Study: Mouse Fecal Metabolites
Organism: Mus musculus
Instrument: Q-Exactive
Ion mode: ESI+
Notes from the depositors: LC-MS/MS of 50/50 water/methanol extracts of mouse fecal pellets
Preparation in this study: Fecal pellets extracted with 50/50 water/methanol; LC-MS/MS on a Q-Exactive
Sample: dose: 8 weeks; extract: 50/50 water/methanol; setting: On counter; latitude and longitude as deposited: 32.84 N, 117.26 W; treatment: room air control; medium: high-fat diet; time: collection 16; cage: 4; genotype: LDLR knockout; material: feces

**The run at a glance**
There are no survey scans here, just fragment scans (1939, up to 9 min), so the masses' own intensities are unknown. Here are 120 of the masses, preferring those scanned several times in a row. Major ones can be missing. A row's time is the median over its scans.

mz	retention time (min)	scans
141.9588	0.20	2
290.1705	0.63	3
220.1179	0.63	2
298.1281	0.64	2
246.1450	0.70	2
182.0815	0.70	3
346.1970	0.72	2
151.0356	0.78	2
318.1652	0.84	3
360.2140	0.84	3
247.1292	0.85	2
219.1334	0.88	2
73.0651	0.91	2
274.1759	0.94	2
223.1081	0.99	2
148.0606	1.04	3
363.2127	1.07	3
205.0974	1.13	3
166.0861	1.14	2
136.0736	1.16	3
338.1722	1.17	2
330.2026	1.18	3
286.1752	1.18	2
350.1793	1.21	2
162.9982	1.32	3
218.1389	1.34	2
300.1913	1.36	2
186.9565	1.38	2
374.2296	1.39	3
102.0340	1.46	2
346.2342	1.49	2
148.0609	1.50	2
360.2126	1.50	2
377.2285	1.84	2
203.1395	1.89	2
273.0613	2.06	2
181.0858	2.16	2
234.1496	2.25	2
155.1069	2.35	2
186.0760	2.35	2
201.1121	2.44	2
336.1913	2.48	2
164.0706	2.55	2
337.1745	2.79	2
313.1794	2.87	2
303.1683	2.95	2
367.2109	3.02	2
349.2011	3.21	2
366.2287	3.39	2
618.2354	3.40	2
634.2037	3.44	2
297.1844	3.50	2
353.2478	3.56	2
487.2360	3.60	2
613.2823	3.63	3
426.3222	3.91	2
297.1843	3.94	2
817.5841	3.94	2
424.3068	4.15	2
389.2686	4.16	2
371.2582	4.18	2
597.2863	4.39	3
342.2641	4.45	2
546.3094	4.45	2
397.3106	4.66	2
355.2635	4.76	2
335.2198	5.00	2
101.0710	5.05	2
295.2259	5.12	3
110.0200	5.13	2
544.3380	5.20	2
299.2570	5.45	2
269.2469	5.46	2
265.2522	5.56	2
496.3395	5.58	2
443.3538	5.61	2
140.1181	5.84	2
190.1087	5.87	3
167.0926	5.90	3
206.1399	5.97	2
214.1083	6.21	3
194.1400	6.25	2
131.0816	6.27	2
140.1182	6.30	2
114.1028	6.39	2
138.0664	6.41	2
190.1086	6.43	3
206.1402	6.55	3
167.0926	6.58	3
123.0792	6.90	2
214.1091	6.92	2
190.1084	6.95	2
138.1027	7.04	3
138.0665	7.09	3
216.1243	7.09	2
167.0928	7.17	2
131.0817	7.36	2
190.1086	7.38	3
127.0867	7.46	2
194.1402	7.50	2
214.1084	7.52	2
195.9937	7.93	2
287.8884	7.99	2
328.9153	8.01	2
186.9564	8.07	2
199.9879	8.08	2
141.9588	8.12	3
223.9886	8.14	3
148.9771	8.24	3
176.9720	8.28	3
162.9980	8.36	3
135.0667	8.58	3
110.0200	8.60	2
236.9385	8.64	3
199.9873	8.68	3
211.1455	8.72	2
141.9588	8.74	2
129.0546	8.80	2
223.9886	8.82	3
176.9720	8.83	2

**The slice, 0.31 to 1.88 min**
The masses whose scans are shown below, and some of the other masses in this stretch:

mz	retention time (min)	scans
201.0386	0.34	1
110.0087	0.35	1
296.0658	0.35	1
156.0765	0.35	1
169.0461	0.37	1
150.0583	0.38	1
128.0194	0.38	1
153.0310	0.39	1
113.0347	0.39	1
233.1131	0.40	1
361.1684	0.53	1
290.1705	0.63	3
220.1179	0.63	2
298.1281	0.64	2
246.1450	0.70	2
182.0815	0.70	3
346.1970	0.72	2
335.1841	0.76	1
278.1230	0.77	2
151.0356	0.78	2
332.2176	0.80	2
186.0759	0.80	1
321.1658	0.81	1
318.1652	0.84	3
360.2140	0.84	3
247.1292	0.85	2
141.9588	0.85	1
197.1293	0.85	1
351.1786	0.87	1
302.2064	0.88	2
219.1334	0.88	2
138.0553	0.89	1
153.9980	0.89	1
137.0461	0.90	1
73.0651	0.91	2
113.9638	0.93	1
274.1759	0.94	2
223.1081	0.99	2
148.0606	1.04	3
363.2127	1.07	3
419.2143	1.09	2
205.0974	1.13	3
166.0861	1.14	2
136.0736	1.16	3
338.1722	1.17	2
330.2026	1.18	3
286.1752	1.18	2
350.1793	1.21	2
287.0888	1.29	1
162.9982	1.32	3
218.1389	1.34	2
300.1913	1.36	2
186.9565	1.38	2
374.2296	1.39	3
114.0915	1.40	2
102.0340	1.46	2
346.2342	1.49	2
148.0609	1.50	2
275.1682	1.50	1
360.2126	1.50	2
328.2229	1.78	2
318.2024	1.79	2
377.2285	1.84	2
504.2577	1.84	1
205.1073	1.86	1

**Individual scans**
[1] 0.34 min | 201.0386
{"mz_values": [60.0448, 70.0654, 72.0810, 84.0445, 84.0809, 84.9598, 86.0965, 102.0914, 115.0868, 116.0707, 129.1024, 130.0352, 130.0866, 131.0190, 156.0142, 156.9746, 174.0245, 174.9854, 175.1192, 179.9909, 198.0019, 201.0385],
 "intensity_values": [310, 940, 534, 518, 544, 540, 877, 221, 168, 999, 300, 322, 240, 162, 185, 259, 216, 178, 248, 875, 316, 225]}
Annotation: Formula: undetermined. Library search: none.

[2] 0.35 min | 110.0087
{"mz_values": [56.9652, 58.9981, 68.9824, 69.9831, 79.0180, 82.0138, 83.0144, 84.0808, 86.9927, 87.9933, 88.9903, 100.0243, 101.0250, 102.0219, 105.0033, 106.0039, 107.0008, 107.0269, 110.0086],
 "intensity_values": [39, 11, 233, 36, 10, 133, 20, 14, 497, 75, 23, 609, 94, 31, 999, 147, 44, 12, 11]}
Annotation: Probably not a sample metabolite as such: magnesium adduct ion, MgC3H4NO2+. (p = 0.96)

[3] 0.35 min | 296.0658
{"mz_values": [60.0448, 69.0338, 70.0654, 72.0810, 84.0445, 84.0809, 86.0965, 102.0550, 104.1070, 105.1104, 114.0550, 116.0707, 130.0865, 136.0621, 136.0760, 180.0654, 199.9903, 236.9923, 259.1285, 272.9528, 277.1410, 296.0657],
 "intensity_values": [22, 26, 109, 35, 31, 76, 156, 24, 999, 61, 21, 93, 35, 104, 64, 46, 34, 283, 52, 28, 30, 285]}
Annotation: Likely Glycero-3-phosphocholine, C[N+](C)(C)CCOP(=O)([O-])OCC(O)CO (C8H20NO6P, [M+K]+). (p = 0.90).
Fragment ions:
- 296.0657 precursor
- 236.9923 C5H11KO6P+ (piece *CCOP(=O)([O-])OCC(O)CO)
- 136.0760 C8H10NO+
- 116.0707 C5H10NO2+
- 104.1070 C5H14NO+ choline
- 86.0965 C5H12N+
- 84.0809 C5H10N+
- 70.0654 C4H8N+
Ranked candidates for C8H20NO6P [M+K]+:
- Glycero-3-phosphocholine, C[N+](C)(C)CCOP(=O)([O-])OCC(O)CO, p=0.90
- none of these, p=0.10

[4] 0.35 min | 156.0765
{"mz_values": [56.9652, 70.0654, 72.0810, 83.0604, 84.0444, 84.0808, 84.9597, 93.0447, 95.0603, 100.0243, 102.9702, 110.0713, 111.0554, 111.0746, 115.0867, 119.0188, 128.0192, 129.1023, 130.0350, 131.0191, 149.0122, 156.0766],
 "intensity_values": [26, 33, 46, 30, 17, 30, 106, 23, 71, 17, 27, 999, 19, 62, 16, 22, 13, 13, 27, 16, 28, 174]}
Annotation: Likely histidine, NC(Cc1c[nH]cn1)C(=O)O (C6H9N3O2, [M+H]+). (p = 0.81).
Fragment ions:
- 156.0766 precursor
- 110.0713 C5H8N3+ histidine immonium
- 95.0603 C5H7N2+ loss of CH3NO2
- 72.0810 C4H10N+ loss of C2N2O2
Ranked candidates for C6H9N3O2 [M+H]+:
- histidine, NC(Cc1c[nH]cn1)C(=O)O, p=0.81
- none of these, p=0.19

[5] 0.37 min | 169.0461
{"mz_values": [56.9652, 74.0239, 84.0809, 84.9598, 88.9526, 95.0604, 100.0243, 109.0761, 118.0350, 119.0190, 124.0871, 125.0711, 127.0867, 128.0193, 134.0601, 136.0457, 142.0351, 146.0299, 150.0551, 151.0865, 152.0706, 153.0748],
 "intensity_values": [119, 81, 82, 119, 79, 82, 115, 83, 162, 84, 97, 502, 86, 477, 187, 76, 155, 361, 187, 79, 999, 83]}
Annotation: Ion formula probably C6H10NaO4+. This spectrum alone may not be enough to confirm it. Much of the strong signal is not assigned to this ion.

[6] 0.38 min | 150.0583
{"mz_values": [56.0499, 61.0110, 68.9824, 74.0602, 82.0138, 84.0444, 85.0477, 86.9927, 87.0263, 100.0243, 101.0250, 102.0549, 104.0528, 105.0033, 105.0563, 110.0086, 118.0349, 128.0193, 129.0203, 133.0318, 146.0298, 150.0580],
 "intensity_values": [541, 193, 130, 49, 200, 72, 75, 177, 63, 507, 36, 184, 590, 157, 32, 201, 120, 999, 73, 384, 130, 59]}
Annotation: Ion formula C5H12NO2S+; adduct and structure open. Much of the strong signal is not assigned to this ion.

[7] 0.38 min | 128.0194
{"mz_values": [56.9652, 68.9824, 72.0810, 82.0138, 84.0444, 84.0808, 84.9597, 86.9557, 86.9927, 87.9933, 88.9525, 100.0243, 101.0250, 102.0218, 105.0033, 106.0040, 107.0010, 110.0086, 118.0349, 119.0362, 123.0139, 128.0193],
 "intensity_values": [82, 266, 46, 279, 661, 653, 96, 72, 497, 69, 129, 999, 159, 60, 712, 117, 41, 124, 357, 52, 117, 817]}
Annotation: Probably not a sample metabolite as such: magnesium adduct ion, MgC3H6NO3+. (p = 0.73)

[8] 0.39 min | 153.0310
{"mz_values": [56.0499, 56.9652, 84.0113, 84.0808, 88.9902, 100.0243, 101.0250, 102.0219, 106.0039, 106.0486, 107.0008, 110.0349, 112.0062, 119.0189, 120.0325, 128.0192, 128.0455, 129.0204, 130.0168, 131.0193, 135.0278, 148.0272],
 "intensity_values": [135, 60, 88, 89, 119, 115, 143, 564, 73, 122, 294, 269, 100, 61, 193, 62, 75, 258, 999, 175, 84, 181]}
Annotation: Formula: undetermined. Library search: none.

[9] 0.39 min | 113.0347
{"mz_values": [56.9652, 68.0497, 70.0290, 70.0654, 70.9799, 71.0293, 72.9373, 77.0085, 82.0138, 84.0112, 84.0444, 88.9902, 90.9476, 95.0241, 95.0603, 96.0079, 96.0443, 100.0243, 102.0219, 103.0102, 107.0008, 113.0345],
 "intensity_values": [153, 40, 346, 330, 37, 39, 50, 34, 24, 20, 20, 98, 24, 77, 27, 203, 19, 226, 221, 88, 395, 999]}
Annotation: Ion formula C4H5N2O2+; adduct and structure open.

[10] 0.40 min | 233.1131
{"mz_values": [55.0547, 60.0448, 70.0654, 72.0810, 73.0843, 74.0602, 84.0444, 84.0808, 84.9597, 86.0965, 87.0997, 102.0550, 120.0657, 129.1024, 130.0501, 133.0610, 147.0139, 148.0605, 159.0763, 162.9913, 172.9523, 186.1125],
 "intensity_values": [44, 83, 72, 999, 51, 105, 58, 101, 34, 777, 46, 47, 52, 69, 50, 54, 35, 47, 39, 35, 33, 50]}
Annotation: Likely formula C9H16N2O5 ([M+H]+, ion C9H17N2O5+). (p = 0.97). Likely class: Carboxylic acids and derivatives.
Fragment ions:
- 148.0605 C5H10NO4+ loss of C4H7NO
- 133.0610 C4H9N2O3+
- 130.0501 C5H8NO3+
- 129.1024 C6H13N2O+
- 120.0657 C4H10NO3+
- 102.0550 C4H8NO2+
- 86.0965 C5H12N+
- 84.0808 C5H10N+
- 84.0444 C4H6NO+
- 74.0602 C3H8NO+
- 72.0810 C4H10N+
- 70.0654 C4H8N+
- 60.0448 C2H6NO+
- 55.0547 C4H7+

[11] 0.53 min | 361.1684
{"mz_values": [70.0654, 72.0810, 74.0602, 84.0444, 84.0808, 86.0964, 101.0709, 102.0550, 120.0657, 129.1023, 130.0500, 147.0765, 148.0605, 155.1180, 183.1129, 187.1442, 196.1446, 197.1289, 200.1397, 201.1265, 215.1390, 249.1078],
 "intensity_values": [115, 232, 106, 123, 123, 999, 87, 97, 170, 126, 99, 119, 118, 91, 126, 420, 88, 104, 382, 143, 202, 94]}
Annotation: Likely formula C14H24N4O7 ([M+H]+, ion C14H25N4O7+). (p = 0.94).
Fragment ions:
- 249.1078 C9H17N2O6+
- 215.1390 C10H19N2O3+
- 201.1265 C12H15N3+•
- 200.1397 C9H18N3O2+
- 197.1289 C10H17N2O2+
- 196.1446 C10H18N3O+
- 187.1442 C9H19N2O2+
- 183.1129 C9H15N2O2+
- 155.1180 C8H15N2O+
- 148.0605 C5H10NO4+
- 147.0765 C5H11N2O3+
- 130.0500 C5H8NO3+
- 129.1023 C6H13N2O+
- 120.0657 C4H10NO3+
- 102.0550 C4H8NO2+
- 101.0709 C4H9N2O+
- 86.0964 C5H12N+
- 84.0808 C5H10N+
- 84.0444 C4H6NO+
- 74.0602 C3H8NO+
- 72.0810 C4H10N+
- 70.0654 C4H8N+

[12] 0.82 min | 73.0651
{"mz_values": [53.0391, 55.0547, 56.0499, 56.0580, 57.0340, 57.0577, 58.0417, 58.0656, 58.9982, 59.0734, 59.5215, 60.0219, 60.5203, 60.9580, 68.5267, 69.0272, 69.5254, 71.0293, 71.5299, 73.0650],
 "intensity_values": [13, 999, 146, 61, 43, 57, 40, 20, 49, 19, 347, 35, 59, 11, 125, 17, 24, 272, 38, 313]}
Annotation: Likely formula C4H8O ([M+H]+, ion C4H9O+). (p = 0.99).
Fragment ions:
- 73.0650 precursor
- 57.0340 C3H5O+ loss of CH4
- 55.0547 C4H7+ loss of H2O
Ranked candidates for C4H8O [M+H]+:
- 2-methylpropanal, CC(C)C=O, p=0.39
- Butanone, CCC(C)=O, p=0.11
- none of these, p=0.50

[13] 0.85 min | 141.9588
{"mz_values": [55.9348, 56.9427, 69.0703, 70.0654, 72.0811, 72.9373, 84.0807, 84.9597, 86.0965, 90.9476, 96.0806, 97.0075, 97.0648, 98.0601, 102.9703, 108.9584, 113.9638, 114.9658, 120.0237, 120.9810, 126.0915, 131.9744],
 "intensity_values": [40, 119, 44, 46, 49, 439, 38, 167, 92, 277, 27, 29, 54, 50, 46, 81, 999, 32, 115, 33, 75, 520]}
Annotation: Probably not a sample metabolite as such: iron adduct ion, FeC3H4NO2+. (p = 0.97)

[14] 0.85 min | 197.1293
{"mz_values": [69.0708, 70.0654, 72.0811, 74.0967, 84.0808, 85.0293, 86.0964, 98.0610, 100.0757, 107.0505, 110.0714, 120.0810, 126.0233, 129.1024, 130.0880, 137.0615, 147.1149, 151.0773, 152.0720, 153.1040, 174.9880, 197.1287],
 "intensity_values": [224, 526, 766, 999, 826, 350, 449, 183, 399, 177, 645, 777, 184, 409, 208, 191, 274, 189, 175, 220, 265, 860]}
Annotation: Likely formula C10H16N2O2 ([M+H]+, ion C10H17N2O2+). (p = 0.72).
Fragment ions:
- 197.1287 precursor
- 129.1024 C6H13N2O+ loss of C4H4O
- 120.0810 C8H10N+ loss of C2H7NO2
- 100.0757 C5H10NO+ loss of C5H7NO
- 98.0610 C5H8NO+ loss of C5H9NO
- 86.0964 C5H12N+
- 85.0293 C4H5O2+
- 84.0808 C5H10N+
- 74.0967 C4H12N+
- 72.0811 C4H10N+
- 70.0654 C4H8N+
- 69.0708 C5H9+

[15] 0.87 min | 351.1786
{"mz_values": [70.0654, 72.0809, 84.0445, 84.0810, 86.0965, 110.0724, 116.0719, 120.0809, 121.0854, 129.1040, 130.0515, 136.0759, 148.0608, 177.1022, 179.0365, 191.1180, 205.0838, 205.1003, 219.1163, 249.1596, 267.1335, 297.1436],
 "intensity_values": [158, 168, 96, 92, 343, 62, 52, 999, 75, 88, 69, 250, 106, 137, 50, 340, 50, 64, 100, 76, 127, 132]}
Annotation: Ion formula probably C14H27N2O8+. This scan alone may not settle the call. (p = 0.65).
Fragment ions:
- 297.1436 C14H21N2O5+ loss of 3 H2O
- 267.1335 C13H19N2O4+
- 191.1180 C11H15N2O+
- 177.1022 C10H13N2O+
- 148.0608 C5H10NO4+
- 136.0759 C8H10NO+
- 120.0809 C8H10N+
- 86.0965 C5H12N+
- 84.0810 C5H10N+
- 84.0445 C4H6NO+
- 72.0809 C4H10N+
- 70.0654 C4H8N+

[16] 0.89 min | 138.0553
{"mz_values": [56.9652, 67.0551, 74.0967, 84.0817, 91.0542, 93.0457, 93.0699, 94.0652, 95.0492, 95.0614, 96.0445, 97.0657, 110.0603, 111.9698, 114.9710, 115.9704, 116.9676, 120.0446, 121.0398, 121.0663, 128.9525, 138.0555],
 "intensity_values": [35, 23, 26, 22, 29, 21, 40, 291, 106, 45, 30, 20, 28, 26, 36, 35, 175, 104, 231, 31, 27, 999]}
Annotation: Ion formula C7H8NO2+; adduct and structure open.

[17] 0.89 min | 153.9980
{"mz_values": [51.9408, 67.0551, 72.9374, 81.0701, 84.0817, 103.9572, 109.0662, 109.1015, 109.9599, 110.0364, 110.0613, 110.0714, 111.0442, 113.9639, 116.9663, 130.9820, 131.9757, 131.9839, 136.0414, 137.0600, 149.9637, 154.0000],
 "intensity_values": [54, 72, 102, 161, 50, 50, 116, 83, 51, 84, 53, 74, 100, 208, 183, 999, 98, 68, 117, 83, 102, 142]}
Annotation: Likely inorganic or metal-containing ion. (p = 0.80)

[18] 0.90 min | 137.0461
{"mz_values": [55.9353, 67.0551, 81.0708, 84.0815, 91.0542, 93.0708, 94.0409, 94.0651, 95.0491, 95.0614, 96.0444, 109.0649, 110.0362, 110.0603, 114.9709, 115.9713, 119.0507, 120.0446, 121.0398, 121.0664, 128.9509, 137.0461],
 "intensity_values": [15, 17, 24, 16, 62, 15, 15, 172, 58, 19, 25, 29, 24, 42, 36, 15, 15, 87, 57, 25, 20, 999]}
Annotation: Ion formula probably C5H5N4O+. This scan alone may not settle the call.

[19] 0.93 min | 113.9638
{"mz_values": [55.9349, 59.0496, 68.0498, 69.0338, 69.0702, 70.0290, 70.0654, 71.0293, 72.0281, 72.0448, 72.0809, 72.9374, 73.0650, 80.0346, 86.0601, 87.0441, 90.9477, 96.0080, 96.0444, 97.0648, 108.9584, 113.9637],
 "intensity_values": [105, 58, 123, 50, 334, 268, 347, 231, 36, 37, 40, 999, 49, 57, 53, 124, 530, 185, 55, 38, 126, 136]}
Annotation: Probably not a sample metabolite as such: iron adduct ion, FeC2H4NO+. (p = 0.97)

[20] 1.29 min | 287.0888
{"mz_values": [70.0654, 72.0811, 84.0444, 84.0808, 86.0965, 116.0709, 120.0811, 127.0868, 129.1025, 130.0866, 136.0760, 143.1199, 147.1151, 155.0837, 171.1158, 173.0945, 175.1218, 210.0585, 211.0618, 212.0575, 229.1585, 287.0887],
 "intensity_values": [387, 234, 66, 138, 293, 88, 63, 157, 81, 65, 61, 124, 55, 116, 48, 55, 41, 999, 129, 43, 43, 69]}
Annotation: Fragments with one fitting formula: 120.0811 C8H10N+, 116.0709 C5H10NO2+, 86.0965 C5H12N+, 84.0808 C5H10N+, 84.0444 C4H6NO+, 72.0811 C4H10N+, 70.0654 C4H8N+. Possible markers: 86.0965 (leucine or isoleucine immonium), 70.0654 (proline immonium). Formula: undetermined. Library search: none.

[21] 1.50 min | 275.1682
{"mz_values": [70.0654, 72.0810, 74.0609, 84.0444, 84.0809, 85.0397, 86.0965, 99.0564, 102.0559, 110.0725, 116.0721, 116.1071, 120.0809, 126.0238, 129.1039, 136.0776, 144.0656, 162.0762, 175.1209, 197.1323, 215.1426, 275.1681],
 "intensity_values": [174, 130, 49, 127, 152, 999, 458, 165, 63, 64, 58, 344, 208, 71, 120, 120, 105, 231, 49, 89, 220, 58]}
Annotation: Fragments with one fitting formula: 86.0965 C5H12N+, 72.0810 C4H10N+, 70.0654 C4H8N+. Possible markers: 86.0965 (leucine or isoleucine immonium), 70.0654 (proline immonium). Formula: undetermined. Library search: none.

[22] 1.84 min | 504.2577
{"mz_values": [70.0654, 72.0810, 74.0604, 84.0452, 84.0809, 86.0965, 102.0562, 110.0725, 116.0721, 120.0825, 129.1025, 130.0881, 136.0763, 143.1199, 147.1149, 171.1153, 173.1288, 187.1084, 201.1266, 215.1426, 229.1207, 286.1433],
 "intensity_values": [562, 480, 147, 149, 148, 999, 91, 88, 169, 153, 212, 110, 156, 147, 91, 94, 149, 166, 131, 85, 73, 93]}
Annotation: Fragments with one fitting formula: 136.0763 C8H10NO+, 102.0562 C4H8NO2+, 86.0965 C5H12N+, 84.0809 C5H10N+, 84.0452 C4H6NO+, 74.0604 C3H8NO+, 72.0810 C4H10N+, 70.0654 C4H8N+. Possible markers: 136.0763 (tyrosine immonium), 86.0965 (leucine or isoleucine immonium), 70.0654 (proline immonium). Formula: undetermined. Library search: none.

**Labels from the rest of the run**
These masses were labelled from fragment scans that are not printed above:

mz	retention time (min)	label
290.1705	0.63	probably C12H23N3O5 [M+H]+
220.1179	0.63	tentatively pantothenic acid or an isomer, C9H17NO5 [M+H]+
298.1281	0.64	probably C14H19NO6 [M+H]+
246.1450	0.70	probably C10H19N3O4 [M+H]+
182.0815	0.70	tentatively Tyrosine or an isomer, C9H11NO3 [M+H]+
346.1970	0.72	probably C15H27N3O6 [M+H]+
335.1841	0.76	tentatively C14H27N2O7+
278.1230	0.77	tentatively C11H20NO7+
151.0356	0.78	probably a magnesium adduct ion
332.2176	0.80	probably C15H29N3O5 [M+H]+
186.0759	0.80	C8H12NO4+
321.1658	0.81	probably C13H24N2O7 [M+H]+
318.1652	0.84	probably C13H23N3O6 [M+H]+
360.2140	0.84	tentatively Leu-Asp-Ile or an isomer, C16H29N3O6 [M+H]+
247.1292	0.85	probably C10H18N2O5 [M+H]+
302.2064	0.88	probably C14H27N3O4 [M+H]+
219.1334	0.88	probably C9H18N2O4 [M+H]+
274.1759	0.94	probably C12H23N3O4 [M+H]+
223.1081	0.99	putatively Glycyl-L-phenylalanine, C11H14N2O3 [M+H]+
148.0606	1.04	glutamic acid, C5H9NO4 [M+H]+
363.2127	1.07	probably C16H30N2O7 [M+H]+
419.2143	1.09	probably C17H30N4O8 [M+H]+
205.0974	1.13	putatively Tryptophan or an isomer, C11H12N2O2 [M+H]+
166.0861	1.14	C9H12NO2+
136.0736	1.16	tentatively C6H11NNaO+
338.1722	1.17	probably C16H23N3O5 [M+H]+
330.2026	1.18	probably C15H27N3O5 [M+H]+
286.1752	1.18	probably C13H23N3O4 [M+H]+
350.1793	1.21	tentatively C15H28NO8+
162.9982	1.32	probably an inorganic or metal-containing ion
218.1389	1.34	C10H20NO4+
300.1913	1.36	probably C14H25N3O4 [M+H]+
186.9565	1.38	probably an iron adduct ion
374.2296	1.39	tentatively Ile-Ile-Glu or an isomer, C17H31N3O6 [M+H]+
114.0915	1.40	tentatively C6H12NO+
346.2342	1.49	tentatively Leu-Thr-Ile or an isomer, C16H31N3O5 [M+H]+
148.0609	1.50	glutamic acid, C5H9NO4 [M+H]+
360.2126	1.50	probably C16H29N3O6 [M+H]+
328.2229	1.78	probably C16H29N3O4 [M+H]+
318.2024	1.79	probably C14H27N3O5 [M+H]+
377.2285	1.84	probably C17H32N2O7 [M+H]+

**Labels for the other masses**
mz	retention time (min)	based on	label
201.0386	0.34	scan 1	not assigned
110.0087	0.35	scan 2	probably a magnesium adduct ion
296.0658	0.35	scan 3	likely Glycero-3-phosphocholine, C8H20NO6P [M+K]+
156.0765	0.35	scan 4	likely histidine, C6H9N3O2 [M+H]+
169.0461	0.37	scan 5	tentatively C6H10NaO4+ (the spectrum may be mixed)
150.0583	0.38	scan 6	probably C5H12NO2S+ (the spectrum may be mixed)
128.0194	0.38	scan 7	probably a magnesium adduct ion
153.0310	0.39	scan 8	not assigned
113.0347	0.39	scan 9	probably C4H5N2O2+
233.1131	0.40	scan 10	probably C9H16N2O5 [M+H]+
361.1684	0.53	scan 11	probably C14H24N4O7 [M+H]+
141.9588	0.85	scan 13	probably an iron adduct ion
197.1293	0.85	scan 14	probably C10H16N2O2 [M+H]+
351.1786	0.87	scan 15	tentatively C14H27N2O8+
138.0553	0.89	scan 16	probably C7H8NO2+
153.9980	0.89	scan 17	probably an inorganic or metal-containing ion
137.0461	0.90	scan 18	tentatively C5H5N4O+
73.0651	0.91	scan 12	probably C4H8O [M+H]+
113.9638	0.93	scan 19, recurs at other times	probably an iron adduct ion (perhaps background, or a peak's tail)
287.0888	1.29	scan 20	not assigned
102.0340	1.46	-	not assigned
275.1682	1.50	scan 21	not assigned
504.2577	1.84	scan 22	not assigned
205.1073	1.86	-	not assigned